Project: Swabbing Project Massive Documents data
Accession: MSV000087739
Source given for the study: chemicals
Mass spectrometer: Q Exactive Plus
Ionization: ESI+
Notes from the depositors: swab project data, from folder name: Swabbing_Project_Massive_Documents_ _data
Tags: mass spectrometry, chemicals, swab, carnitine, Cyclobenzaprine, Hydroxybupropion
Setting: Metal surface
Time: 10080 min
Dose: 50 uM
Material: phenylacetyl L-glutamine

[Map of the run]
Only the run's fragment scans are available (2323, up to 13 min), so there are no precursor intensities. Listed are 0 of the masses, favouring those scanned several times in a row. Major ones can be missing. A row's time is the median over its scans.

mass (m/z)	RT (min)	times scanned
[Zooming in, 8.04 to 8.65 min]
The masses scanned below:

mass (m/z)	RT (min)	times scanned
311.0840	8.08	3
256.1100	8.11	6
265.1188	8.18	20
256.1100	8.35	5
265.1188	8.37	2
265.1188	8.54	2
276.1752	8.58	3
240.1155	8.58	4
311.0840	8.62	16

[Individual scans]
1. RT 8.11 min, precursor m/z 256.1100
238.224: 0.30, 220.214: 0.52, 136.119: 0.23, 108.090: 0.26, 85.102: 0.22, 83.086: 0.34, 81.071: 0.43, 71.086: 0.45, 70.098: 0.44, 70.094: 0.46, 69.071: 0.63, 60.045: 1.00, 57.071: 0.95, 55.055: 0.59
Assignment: Best ion formula, uncertain: C13H19ClNO2+. A better scan would help confirm this. Confidence 0.78.
Peaks:
- m/z 85.102 C6H13+
- m/z 83.086 C6H11+
- m/z 81.071 C6H9+
- m/z 71.086 C5H11+
- m/z 69.071 C5H9+
- m/z 60.045 C2H6NO+
- m/z 57.071 C4H9+
- m/z 55.055 C4H7+

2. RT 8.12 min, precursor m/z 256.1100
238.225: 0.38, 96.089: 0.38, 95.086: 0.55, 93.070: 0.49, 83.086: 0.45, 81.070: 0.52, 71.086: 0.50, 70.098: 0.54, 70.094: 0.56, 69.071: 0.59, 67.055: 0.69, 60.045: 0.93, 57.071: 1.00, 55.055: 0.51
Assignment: Best ion formula, uncertain: C13H19ClNO2+. A better scan would help confirm this. Confidence 0.78.
Peaks:
- m/z 95.086 C7H11+
- m/z 93.070 C7H9+
- m/z 83.086 C6H11+
- m/z 81.070 C6H9+
- m/z 71.086 C5H11+
- m/z 69.071 C5H9+
- m/z 67.055 C5H7+
- m/z 60.045 C2H6NO+
- m/z 57.071 C4H9+
- m/z 55.055 C4H7+

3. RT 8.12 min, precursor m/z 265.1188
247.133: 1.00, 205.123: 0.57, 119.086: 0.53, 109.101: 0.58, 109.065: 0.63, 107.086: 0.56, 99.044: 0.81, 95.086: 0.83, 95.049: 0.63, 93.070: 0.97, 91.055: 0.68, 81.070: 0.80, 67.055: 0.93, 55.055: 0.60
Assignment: Composition C13H17N2O4+; not identified further. Confidence 0.98. Likely class: Carboxylic acids and derivatives. A better scan would help confirm this.
Peaks:
- m/z 119.086 C9H11+
- m/z 109.101 C8H13+
- m/z 109.065 C7H9O+
- m/z 107.086 C8H11+
- m/z 99.044 C5H7O2+
- m/z 95.086 C7H11+
- m/z 95.049 C6H7O+
- m/z 93.070 C7H9+
- m/z 91.055 C7H7+
- m/z 81.070 C6H9+
- m/z 67.055 C5H7+
- m/z 55.055 C4H7+

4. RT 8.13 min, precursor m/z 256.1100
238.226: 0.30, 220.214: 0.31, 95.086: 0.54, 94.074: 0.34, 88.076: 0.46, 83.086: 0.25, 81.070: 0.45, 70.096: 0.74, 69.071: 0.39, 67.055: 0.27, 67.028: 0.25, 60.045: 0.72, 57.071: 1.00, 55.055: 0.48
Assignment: Best ion formula, uncertain: C13H19ClNO2+. A better scan would help confirm this. Confidence 0.77.
Peaks:
- m/z 95.086 C7H11+
- m/z 88.076 C4H10NO+
- m/z 83.086 C6H11+
- m/z 81.070 C6H9+
- m/z 69.071 C5H9+
- m/z 67.055 C5H7+
- m/z 60.045 C2H6NO+
- m/z 57.071 C4H9+
- m/z 55.055 C4H7+

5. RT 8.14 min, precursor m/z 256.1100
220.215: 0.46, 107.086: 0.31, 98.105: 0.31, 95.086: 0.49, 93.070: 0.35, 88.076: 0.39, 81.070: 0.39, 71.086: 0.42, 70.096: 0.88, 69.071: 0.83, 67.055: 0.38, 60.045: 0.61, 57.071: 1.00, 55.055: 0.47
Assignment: Best ion formula, uncertain: C13H19ClNO2+. A better scan would help confirm this. Confidence 0.79.
Peaks:
- m/z 107.086 C8H11+
- m/z 95.086 C7H11+
- m/z 93.070 C7H9+
- m/z 88.076 C4H10NO+
- m/z 81.070 C6H9+
- m/z 71.086 C5H11+
- m/z 69.071 C5H9+
- m/z 67.055 C5H7+
- m/z 60.045 C2H6NO+
- m/z 57.071 C4H9+
- m/z 55.055 C4H7+

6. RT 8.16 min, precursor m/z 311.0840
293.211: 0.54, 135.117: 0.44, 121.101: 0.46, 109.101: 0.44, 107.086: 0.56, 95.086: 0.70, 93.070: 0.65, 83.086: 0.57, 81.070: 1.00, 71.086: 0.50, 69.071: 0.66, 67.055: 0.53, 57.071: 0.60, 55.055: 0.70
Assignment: Low-mass fragments fit 109.101 C8H13+, 107.086 C8H11+, 95.086 C7H11+, 93.070 C7H9+, 83.086 C6H11+, 81.070 C6H9+, 71.086 C5H11+, 69.071 C5H9+, 67.055 C5H7+, 57.071 C4H9+, 55.055 C4H7+. Candidate ion formulas, none certain: C18H16O3P+, score 0.48; C19H16ClO2+, score 0.44. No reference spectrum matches.

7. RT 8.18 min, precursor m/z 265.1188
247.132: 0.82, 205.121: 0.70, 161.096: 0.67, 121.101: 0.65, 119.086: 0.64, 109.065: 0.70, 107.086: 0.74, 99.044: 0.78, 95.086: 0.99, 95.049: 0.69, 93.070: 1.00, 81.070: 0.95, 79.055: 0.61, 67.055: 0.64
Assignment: Likely Phenylacetylglutamine, NC(=O)CCC(NC(=O)Cc1ccccc1)C(=O)O (C13H16N2O4, [M+H]+). Confidence 0.75. Likely class: Carboxylic acids and derivatives. A better scan would help confirm this.
Peaks:
- m/z 161.096 C11H13O+
- m/z 121.101 C9H13+
- m/z 119.086 C9H11+
- m/z 109.065 C7H9O+
- m/z 107.086 C8H11+
- m/z 99.044 C5H7O2+
- m/z 95.086 C7H11+
- m/z 95.049 C6H7O+
- m/z 93.070 C7H9+ (piece *Cc1ccccc1)
- m/z 81.070 C6H9+
- m/z 79.055 C6H7+ (piece *c1ccccc1)
- m/z 67.055 C5H7+
Candidates for C13H16N2O4 [M+H]+, with the chance of each:
- Phenylacetylglutamine, NC(=O)CCC(NC(=O)Cc1ccccc1)C(=O)O (0.75)
- something else (0.25)

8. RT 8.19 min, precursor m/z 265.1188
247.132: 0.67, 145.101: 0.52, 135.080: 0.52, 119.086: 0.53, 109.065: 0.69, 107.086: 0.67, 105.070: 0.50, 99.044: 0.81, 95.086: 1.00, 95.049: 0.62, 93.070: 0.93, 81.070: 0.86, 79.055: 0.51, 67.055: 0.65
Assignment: Likely Phenylacetylglutamine, NC(=O)CCC(NC(=O)Cc1ccccc1)C(=O)O (C13H16N2O4, [M+H]+). Confidence 0.74. Likely class: Carboxylic acids and derivatives. A better scan would help confirm this.
Peaks:
- m/z 145.101 C11H13+
- m/z 135.080 C9H11O+
- m/z 119.086 C9H11+
- m/z 109.065 C7H9O+
- m/z 107.086 C8H11+
- m/z 105.070 C8H9+
- m/z 99.044 C5H7O2+
- m/z 95.086 C7H11+
- m/z 95.049 C6H7O+
- m/z 93.070 C7H9+ (piece *Cc1ccccc1)
- m/z 81.070 C6H9+
- m/z 79.055 C6H7+ (piece *c1ccccc1)
- m/z 67.055 C5H7+
Candidates for C13H16N2O4 [M+H]+, with the chance of each:
- Phenylacetylglutamine, NC(=O)CCC(NC(=O)Cc1ccccc1)C(=O)O (0.74)
- something else (0.26)

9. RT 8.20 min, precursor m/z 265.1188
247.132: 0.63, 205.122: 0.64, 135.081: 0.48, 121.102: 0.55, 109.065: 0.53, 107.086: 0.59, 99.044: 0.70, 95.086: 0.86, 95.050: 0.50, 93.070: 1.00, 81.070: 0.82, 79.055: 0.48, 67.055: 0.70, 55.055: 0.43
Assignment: Likely Phenylacetylglutamine, NC(=O)CCC(NC(=O)Cc1ccccc1)C(=O)O (C13H16N2O4, [M+H]+). Confidence 0.74. Likely class: Carboxylic acids and derivatives. A better scan would help confirm this.
Peaks:
- m/z 135.081 C9H11O+
- m/z 121.102 C9H13+
- m/z 109.065 C7H9O+
- m/z 107.086 C8H11+
- m/z 99.044 C5H7O2+
- m/z 95.086 C7H11+
- m/z 95.050 C6H7O+
- m/z 93.070 C7H9+ (piece *Cc1ccccc1)
- m/z 81.070 C6H9+
- m/z 79.055 C6H7+ (piece *c1ccccc1)
- m/z 67.055 C5H7+
- m/z 55.055 C4H7+
Candidates for C13H16N2O4 [M+H]+, with the chance of each:
- Phenylacetylglutamine, NC(=O)CCC(NC(=O)Cc1ccccc1)C(=O)O (0.74)
- something else (0.26)

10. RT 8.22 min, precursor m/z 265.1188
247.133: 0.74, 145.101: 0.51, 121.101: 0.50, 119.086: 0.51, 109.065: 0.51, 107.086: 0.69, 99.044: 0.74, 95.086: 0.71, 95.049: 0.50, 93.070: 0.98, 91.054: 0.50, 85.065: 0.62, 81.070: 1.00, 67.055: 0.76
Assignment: Likely Phenylacetylglutamine, NC(=O)CCC(NC(=O)Cc1ccccc1)C(=O)O (C13H16N2O4, [M+H]+). Confidence 0.74. Likely class: Carboxylic acids and derivatives. A better scan would help confirm this.
Peaks:
- m/z 145.101 C11H13+
- m/z 121.101 C9H13+
- m/z 119.086 C9H11+
- m/z 109.065 C7H9O+
- m/z 107.086 C8H11+
- m/z 99.044 C5H7O2+
- m/z 95.086 C7H11+
- m/z 95.049 C6H7O+
- m/z 93.070 C7H9+ (piece *Cc1ccccc1)
- m/z 91.054 C7H7+ benzyl/tropylium
- m/z 85.065 C5H9O+
- m/z 81.070 C6H9+
- m/z 67.055 C5H7+
Candidates for C13H16N2O4 [M+H]+, with the chance of each:
- Phenylacetylglutamine, NC(=O)CCC(NC(=O)Cc1ccccc1)C(=O)O (0.74)
- something else (0.26)

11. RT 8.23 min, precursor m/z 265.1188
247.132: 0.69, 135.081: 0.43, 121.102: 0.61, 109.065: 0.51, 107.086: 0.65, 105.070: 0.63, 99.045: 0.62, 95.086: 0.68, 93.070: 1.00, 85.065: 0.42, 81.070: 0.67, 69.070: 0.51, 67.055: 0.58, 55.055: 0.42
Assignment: Likely Phenylacetylglutamine, NC(=O)CCC(NC(=O)Cc1ccccc1)C(=O)O (C13H16N2O4, [M+H]+). Confidence 0.75. Likely class: Carboxylic acids and derivatives. A better scan would help confirm this.
Peaks:
- m/z 135.081 C9H11O+
- m/z 121.102 C9H13+
- m/z 109.065 C7H9O+
- m/z 107.086 C8H11+
- m/z 105.070 C8H9+
- m/z 99.045 C5H7O2+
- m/z 95.086 C7H11+
- m/z 93.070 C7H9+ (piece *Cc1ccccc1)
- m/z 85.065 C5H9O+
- m/z 81.070 C6H9+
- m/z 69.070 C5H9+
- m/z 67.055 C5H7+
- m/z 55.055 C4H7+
Candidates for C13H16N2O4 [M+H]+, with the chance of each:
- Phenylacetylglutamine, NC(=O)CCC(NC(=O)Cc1ccccc1)C(=O)O (0.75)
- something else (0.25)

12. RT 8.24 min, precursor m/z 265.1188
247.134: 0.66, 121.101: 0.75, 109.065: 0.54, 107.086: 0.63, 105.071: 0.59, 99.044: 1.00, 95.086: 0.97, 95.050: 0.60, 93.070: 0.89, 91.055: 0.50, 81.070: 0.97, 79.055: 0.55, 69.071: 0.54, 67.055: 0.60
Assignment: Likely Phenylacetylglutamine, NC(=O)CCC(NC(=O)Cc1ccccc1)C(=O)O (C13H16N2O4, [M+H]+). Confidence 0.75. Likely class: Carboxylic acids and derivatives. A better scan would help confirm this.
Peaks:
- m/z 121.101 C9H13+
- m/z 109.065 C7H9O+
- m/z 107.086 C8H11+
- m/z 105.071 C8H9+
- m/z 99.044 C5H7O2+
- m/z 95.086 C7H11+
- m/z 95.050 C6H7O+
- m/z 93.070 C7H9+ (piece *Cc1ccccc1)
- m/z 91.055 C7H7+ benzyl/tropylium
- m/z 81.070 C6H9+
- m/z 79.055 C6H7+ (piece *c1ccccc1)
- m/z 69.071 C5H9+
- m/z 67.055 C5H7+
Candidates for C13H16N2O4 [M+H]+, with the chance of each:
- Phenylacetylglutamine, NC(=O)CCC(NC(=O)Cc1ccccc1)C(=O)O (0.75)
- something else (0.25)

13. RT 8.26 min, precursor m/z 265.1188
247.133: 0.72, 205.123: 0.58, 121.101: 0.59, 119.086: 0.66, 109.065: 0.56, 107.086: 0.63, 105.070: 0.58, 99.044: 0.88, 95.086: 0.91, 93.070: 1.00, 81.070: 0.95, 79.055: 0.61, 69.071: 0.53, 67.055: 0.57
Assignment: Likely Phenylacetylglutamine, NC(=O)CCC(NC(=O)Cc1ccccc1)C(=O)O (C13H16N2O4, [M+H]+). Confidence 0.75. Likely class: Carboxylic acids and derivatives. A better scan would help confirm this.
Peaks:
- m/z 121.101 C9H13+
- m/z 119.086 C9H11+
- m/z 109.065 C7H9O+
- m/z 107.086 C8H11+
- m/z 105.070 C8H9+
- m/z 99.044 C5H7O2+
- m/z 95.086 C7H11+
- m/z 93.070 C7H9+ (piece *Cc1ccccc1)
- m/z 81.070 C6H9+
- m/z 79.055 C6H7+ (piece *c1ccccc1)
- m/z 69.071 C5H9+
- m/z 67.055 C5H7+
Candidates for C13H16N2O4 [M+H]+, with the chance of each:
- Phenylacetylglutamine, NC(=O)CCC(NC(=O)Cc1ccccc1)C(=O)O (0.75)
- something else (0.25)

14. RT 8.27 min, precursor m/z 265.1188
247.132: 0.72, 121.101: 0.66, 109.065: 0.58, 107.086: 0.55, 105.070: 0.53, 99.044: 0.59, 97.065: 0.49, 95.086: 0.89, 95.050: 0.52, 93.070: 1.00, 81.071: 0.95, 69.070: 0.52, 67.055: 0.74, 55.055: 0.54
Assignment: Likely Phenylacetylglutamine, NC(=O)CCC(NC(=O)Cc1ccccc1)C(=O)O (C13H16N2O4, [M+H]+). Confidence 0.74. Likely class: Carboxylic acids and derivatives. A better scan would help confirm this.
Peaks:
- m/z 121.101 C9H13+
- m/z 109.065 C7H9O+
- m/z 107.086 C8H11+
- m/z 105.070 C8H9+
- m/z 99.044 C5H7O2+
- m/z 97.065 C6H9O+
- m/z 95.086 C7H11+
- m/z 95.050 C6H7O+
- m/z 93.070 C7H9+ (piece *Cc1ccccc1)
- m/z 81.071 C6H9+
- m/z 69.070 C5H9+
- m/z 67.055 C5H7+
- m/z 55.055 C4H7+
Candidates for C13H16N2O4 [M+H]+, with the chance of each:
- Phenylacetylglutamine, NC(=O)CCC(NC(=O)Cc1ccccc1)C(=O)O (0.74)
- something else (0.26)

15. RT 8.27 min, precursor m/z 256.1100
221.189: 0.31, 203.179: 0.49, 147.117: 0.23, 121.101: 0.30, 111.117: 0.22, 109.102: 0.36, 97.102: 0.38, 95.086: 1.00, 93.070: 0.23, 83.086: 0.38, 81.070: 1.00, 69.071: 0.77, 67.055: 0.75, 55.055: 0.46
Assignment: Best ion formula, uncertain: C13H19ClNO2+. A better scan would help confirm this. Confidence 0.74.
Peaks:
- m/z 147.117 C11H15+
- m/z 121.101 C9H13+
- m/z 111.117 C8H15+
- m/z 109.102 C8H13+
- m/z 97.102 C7H13+
- m/z 95.086 C7H11+
- m/z 93.070 C7H9+
- m/z 83.086 C6H11+
- m/z 81.070 C6H9+
- m/z 69.071 C5H9+
- m/z 67.055 C5H7+
- m/z 55.055 C4H7+

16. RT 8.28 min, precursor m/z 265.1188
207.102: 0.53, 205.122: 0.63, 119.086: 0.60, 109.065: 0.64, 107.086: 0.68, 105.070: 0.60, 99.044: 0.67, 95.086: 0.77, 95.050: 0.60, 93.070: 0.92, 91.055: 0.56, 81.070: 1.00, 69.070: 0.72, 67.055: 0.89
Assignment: Likely Phenylacetylglutamine, NC(=O)CCC(NC(=O)Cc1ccccc1)C(=O)O (C13H16N2O4, [M+H]+). Confidence 0.75. Likely class: Carboxylic acids and derivatives. A better scan would help confirm this.
Peaks:
- m/z 207.102 C12H15O3+ loss of CH2N2O
- m/z 119.086 C9H11+
- m/z 109.065 C7H9O+
- m/z 107.086 C8H11+
- m/z 105.070 C8H9+
- m/z 99.044 C5H7O2+
- m/z 95.086 C7H11+
- m/z 95.050 C6H7O+
- m/z 93.070 C7H9+ (piece *Cc1ccccc1)
- m/z 91.055 C7H7+ benzyl/tropylium
- m/z 81.070 C6H9+
- m/z 69.070 C5H9+
- m/z 67.055 C5H7+
Candidates for C13H16N2O4 [M+H]+, with the chance of each:
- Phenylacetylglutamine, NC(=O)CCC(NC(=O)Cc1ccccc1)C(=O)O (0.75)
- something else (0.25)

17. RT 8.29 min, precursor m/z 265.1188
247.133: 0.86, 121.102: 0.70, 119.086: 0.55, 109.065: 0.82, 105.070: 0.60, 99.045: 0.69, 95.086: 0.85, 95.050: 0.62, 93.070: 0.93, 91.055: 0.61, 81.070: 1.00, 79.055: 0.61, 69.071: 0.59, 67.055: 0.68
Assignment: Likely Phenylacetylglutamine, NC(=O)CCC(NC(=O)Cc1ccccc1)C(=O)O (C13H16N2O4, [M+H]+). Confidence 0.88. Likely class: Carboxylic acids and derivatives. A better scan would help confirm this.
Peaks:
- m/z 121.102 C9H13+
- m/z 119.086 C9H11+
- m/z 109.065 C7H9O+
- m/z 105.070 C8H9+
- m/z 99.045 C5H7O2+
- m/z 95.086 C7H11+
- m/z 95.050 C6H7O+
- m/z 93.070 C7H9+ (piece *Cc1ccccc1)
- m/z 91.055 C7H7+ benzyl/tropylium
- m/z 81.070 C6H9+
- m/z 79.055 C6H7+ (piece *c1ccccc1)
- m/z 69.071 C5H9+
- m/z 67.055 C5H7+
Candidates for C13H16N2O4 [M+H]+, with the chance of each:
- Phenylacetylglutamine, NC(=O)CCC(NC(=O)Cc1ccccc1)C(=O)O (0.88)
- something else (0.12)

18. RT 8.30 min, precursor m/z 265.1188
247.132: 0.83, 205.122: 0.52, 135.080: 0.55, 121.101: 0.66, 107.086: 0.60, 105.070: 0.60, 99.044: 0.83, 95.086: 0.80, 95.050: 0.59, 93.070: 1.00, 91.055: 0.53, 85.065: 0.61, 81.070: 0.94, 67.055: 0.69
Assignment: Likely Phenylacetylglutamine, NC(=O)CCC(NC(=O)Cc1ccccc1)C(=O)O (C13H16N2O4, [M+H]+). Confidence 0.75. Likely class: Carboxylic acids and derivatives. A better scan would help confirm this.
Peaks:
- m/z 135.080 C9H11O+
- m/z 121.101 C9H13+
- m/z 107.086 C8H11+
- m/z 105.070 C8H9+
- m/z 99.044 C5H7O2+
- m/z 95.086 C7H11+
- m/z 95.050 C6H7O+
- m/z 93.070 C7H9+ (piece *Cc1ccccc1)
- m/z 91.055 C7H7+ benzyl/tropylium
- m/z 85.065 C5H9O+
- m/z 81.070 C6H9+
- m/z 67.055 C5H7+
Candidates for C13H16N2O4 [M+H]+, with the chance of each:
- Phenylacetylglutamine, NC(=O)CCC(NC(=O)Cc1ccccc1)C(=O)O (0.75)
- something else (0.25)

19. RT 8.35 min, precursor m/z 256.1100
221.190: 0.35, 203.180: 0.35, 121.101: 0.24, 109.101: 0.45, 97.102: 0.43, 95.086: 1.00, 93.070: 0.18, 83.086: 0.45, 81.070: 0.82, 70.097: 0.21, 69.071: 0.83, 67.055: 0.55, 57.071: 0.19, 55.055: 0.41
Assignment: Best ion formula, uncertain: C13H19ClNO2+. A better scan would help confirm this. Confidence 0.69.
Peaks:
- m/z 121.101 C9H13+
- m/z 109.101 C8H13+
- m/z 97.102 C7H13+
- m/z 95.086 C7H11+
- m/z 93.070 C7H9+
- m/z 83.086 C6H11+
- m/z 81.070 C6H9+
- m/z 69.071 C5H9+
- m/z 67.055 C5H7+
- m/z 57.071 C4H9+
- m/z 55.055 C4H7+

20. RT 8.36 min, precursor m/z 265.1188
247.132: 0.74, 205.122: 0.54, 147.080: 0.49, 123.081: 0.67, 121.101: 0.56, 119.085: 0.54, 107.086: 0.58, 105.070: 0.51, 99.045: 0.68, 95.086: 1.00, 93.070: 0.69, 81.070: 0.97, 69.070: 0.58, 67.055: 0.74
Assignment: Best ion formula, uncertain: C13H17N2O4+. A better scan would help confirm this. Confidence 0.83.
Peaks:
- m/z 147.080 C10H11O+
- m/z 123.081 C8H11O+
- m/z 121.101 C9H13+
- m/z 119.085 C9H11+
- m/z 107.086 C8H11+
- m/z 105.070 C8H9+
- m/z 99.045 C5H7O2+
- m/z 95.086 C7H11+
- m/z 93.070 C7H9+
- m/z 81.070 C6H9+
- m/z 69.070 C5H9+
- m/z 67.055 C5H7+
Candidates for C13H16N2O4 [M+H]+, with the chance of each:
- Phenylacetylglutamine, NC(=O)CCC(NC(=O)Cc1ccccc1)C(=O)O (0.17)
- something else (0.83)

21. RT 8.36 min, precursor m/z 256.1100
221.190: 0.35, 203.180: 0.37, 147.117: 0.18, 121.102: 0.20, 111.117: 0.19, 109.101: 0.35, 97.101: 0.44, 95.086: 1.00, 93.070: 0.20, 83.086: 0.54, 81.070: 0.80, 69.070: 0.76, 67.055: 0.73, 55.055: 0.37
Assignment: Best ion formula, uncertain: C13H19ClNO2+. A better scan would help confirm this. Confidence 0.69.
Peaks:
- m/z 147.117 C11H15+
- m/z 121.102 C9H13+
- m/z 111.117 C8H15+
- m/z 109.101 C8H13+
- m/z 97.101 C7H13+
- m/z 95.086 C7H11+
- m/z 93.070 C7H9+
- m/z 83.086 C6H11+
- m/z 81.070 C6H9+
- m/z 69.070 C5H9+
- m/z 67.055 C5H7+
- m/z 55.055 C4H7+

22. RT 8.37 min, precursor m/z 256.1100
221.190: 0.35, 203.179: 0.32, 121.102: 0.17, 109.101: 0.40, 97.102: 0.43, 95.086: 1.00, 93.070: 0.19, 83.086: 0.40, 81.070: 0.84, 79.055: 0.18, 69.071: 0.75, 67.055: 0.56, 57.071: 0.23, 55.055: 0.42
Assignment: Best ion formula, uncertain: C13H19ClNO2+. A better scan would help confirm this. Confidence 0.70.
Peaks:
- m/z 121.102 C9H13+
- m/z 109.101 C8H13+
- m/z 97.102 C7H13+
- m/z 95.086 C7H11+
- m/z 93.070 C7H9+
- m/z 83.086 C6H11+
- m/z 81.070 C6H9+
- m/z 79.055 C6H7+
- m/z 69.071 C5H9+
- m/z 67.055 C5H7+
- m/z 57.071 C4H9+
- m/z 55.055 C4H7+

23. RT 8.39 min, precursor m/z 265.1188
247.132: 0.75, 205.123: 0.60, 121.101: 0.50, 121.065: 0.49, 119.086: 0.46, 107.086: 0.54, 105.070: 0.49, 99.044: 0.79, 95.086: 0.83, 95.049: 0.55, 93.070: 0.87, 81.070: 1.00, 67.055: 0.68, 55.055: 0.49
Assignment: Likely Phenylacetylglutamine, NC(=O)CCC(NC(=O)Cc1ccccc1)C(=O)O (C13H16N2O4, [M+H]+). Confidence 0.75. Likely class: Carboxylic acids and derivatives. A better scan would help confirm this.
Peaks:
- m/z 121.101 C9H13+
- m/z 121.065 C8H9O+ (piece *C(=O)Cc1ccccc1)
- m/z 119.086 C9H11+
- m/z 107.086 C8H11+
- m/z 105.070 C8H9+
- m/z 99.044 C5H7O2+
- m/z 95.086 C7H11+
- m/z 95.049 C6H7O+
- m/z 93.070 C7H9+ (piece *Cc1ccccc1)
- m/z 81.070 C6H9+
- m/z 67.055 C5H7+
- m/z 55.055 C4H7+
Candidates for C13H16N2O4 [M+H]+, with the chance of each:
- Phenylacetylglutamine, NC(=O)CCC(NC(=O)Cc1ccccc1)C(=O)O (0.75)
- something else (0.25)

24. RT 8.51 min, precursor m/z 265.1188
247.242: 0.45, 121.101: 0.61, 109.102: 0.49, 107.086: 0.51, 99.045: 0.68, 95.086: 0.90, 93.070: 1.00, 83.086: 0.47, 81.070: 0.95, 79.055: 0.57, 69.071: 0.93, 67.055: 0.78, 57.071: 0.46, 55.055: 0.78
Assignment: Likely Phenylacetylglutamine, NC(=O)CCC(NC(=O)Cc1ccccc1)C(=O)O (C13H16N2O4, [M+H]+). Confidence 0.75. Likely class: Carboxylic acids and derivatives. A better scan would help confirm this.
Peaks:
- m/z 121.101 C9H13+
- m/z 109.102 C8H13+
- m/z 107.086 C8H11+
- m/z 99.045 C5H7O2+
- m/z 95.086 C7H11+
- m/z 93.070 C7H9+ (piece *Cc1ccccc1)
- m/z 83.086 C6H11+
- m/z 81.070 C6H9+
- m/z 79.055 C6H7+ (piece *c1ccccc1)
- m/z 69.071 C5H9+
- m/z 67.055 C5H7+
- m/z 57.071 C4H9+
- m/z 55.055 C4H7+
Candidates for C13H16N2O4 [M+H]+, with the chance of each:
- Phenylacetylglutamine, NC(=O)CCC(NC(=O)Cc1ccccc1)C(=O)O (0.75)
- something else (0.25)

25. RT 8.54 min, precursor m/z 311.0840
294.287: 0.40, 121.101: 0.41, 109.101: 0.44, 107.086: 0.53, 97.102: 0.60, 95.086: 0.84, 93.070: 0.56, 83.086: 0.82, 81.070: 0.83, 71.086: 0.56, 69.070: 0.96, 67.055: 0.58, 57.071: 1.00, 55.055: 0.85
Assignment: Low-mass fragments fit 109.101 C8H13+, 107.086 C8H11+, 97.102 C7H13+, 95.086 C7H11+, 93.070 C7H9+, 83.086 C6H11+, 81.070 C6H9+, 71.086 C5H11+, 69.070 C5H9+, 67.055 C5H7+, 57.071 C4H9+, 55.055 C4H7+. Formula: undetermined. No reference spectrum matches.

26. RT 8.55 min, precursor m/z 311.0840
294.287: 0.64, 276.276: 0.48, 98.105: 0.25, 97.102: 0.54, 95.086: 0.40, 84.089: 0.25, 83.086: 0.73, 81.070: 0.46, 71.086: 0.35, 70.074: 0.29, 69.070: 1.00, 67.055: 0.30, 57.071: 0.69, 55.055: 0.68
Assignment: Low-mass fragments fit 97.102 C7H13+, 95.086 C7H11+, 83.086 C6H11+, 81.070 C6H9+, 71.086 C5H11+, 69.070 C5H9+, 67.055 C5H7+, 57.071 C4H9+, 55.055 C4H7+. Formula: undetermined. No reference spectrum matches.

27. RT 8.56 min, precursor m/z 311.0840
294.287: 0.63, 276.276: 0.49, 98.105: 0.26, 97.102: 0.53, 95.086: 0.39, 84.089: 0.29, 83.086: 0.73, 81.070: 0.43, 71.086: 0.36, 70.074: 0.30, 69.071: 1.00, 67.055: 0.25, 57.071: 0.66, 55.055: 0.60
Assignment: Low-mass fragments fit 97.102 C7H13+, 95.086 C7H11+, 83.086 C6H11+, 81.070 C6H9+, 71.086 C5H11+, 69.071 C5H9+, 67.055 C5H7+, 57.071 C4H9+, 55.055 C4H7+. Formula: undetermined. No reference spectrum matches.

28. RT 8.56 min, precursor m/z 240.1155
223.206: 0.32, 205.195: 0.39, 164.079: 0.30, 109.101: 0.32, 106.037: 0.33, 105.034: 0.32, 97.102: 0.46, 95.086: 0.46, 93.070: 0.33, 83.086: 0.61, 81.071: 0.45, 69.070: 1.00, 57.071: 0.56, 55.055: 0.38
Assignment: Best ion formula, uncertain: C13H19ClNO+. Confidence 0.53.
Peaks:
- m/z 109.101 C8H13+
- m/z 105.034 C7H5O+
- m/z 97.102 C7H13+
- m/z 95.086 C7H11+
- m/z 93.070 C7H9+
- m/z 83.086 C6H11+
- m/z 81.071 C6H9+
- m/z 69.070 C5H9+
- m/z 57.071 C4H9+
- m/z 55.055 C4H7+

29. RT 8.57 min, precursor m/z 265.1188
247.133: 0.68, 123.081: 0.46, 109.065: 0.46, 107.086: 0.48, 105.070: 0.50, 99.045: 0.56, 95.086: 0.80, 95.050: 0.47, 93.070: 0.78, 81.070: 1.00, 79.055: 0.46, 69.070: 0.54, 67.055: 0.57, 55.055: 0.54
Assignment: Likely Phenylacetylglutamine, NC(=O)CCC(NC(=O)Cc1ccccc1)C(=O)O (C13H16N2O4, [M+H]+). Confidence 0.75. Likely class: Carboxylic acids and derivatives. A better scan would help confirm this.
Peaks:
- m/z 123.081 C8H11O+
- m/z 109.065 C7H9O+
- m/z 107.086 C8H11+
- m/z 105.070 C8H9+
- m/z 99.045 C5H7O2+
- m/z 95.086 C7H11+
- m/z 95.050 C6H7O+
- m/z 93.070 C7H9+ (piece *Cc1ccccc1)
- m/z 81.070 C6H9+
- m/z 79.055 C6H7+ (piece *c1ccccc1)
- m/z 69.070 C5H9+
- m/z 67.055 C5H7+
- m/z 55.055 C4H7+
Candidates for C13H16N2O4 [M+H]+, with the chance of each:
- Phenylacetylglutamine, NC(=O)CCC(NC(=O)Cc1ccccc1)C(=O)O (0.75)
- something else (0.25)

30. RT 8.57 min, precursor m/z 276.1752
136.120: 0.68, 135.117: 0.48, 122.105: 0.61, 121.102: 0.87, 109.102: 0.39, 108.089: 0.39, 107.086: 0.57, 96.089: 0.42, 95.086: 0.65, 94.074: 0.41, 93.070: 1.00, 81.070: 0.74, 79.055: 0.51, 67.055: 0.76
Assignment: Composition C20H22N+; not identified further. A better scan would help confirm this. Confidence 0.97.
Peaks:
- m/z 135.117 C10H15+
- m/z 121.102 C9H13+
- m/z 109.102 C8H13+
- m/z 107.086 C8H11+
- m/z 95.086 C7H11+
- m/z 93.070 C7H9+
- m/z 81.070 C6H9+
- m/z 79.055 C6H7+
- m/z 67.055 C5H7+

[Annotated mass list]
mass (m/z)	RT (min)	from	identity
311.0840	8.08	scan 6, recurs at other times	no label (perhaps background, or a peak's tail)
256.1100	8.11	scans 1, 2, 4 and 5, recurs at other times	tentatively C13H19ClNO2+ (perhaps background, or a peak's tail)
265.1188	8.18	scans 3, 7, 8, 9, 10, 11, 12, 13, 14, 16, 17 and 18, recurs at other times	likely Phenylacetylglutamine, C13H16N2O4 [M+H]+ (perhaps background, or a peak's tail)
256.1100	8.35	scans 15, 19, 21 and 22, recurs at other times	tentatively C13H19ClNO2+ (perhaps background, or a peak's tail)
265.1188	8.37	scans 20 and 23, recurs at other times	likely Phenylacetylglutamine, C13H16N2O4 [M+H]+ (perhaps background, or a peak's tail)
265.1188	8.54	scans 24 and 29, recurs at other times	likely Phenylacetylglutamine, C13H16N2O4 [M+H]+ (perhaps background, or a peak's tail)
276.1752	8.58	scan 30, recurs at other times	probably C20H22N+ (perhaps background, or a peak's tail)
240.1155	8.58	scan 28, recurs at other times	tentatively C13H19ClNO+ (perhaps background, or a peak's tail)
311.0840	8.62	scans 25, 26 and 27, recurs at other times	no label (perhaps background, or a peak's tail)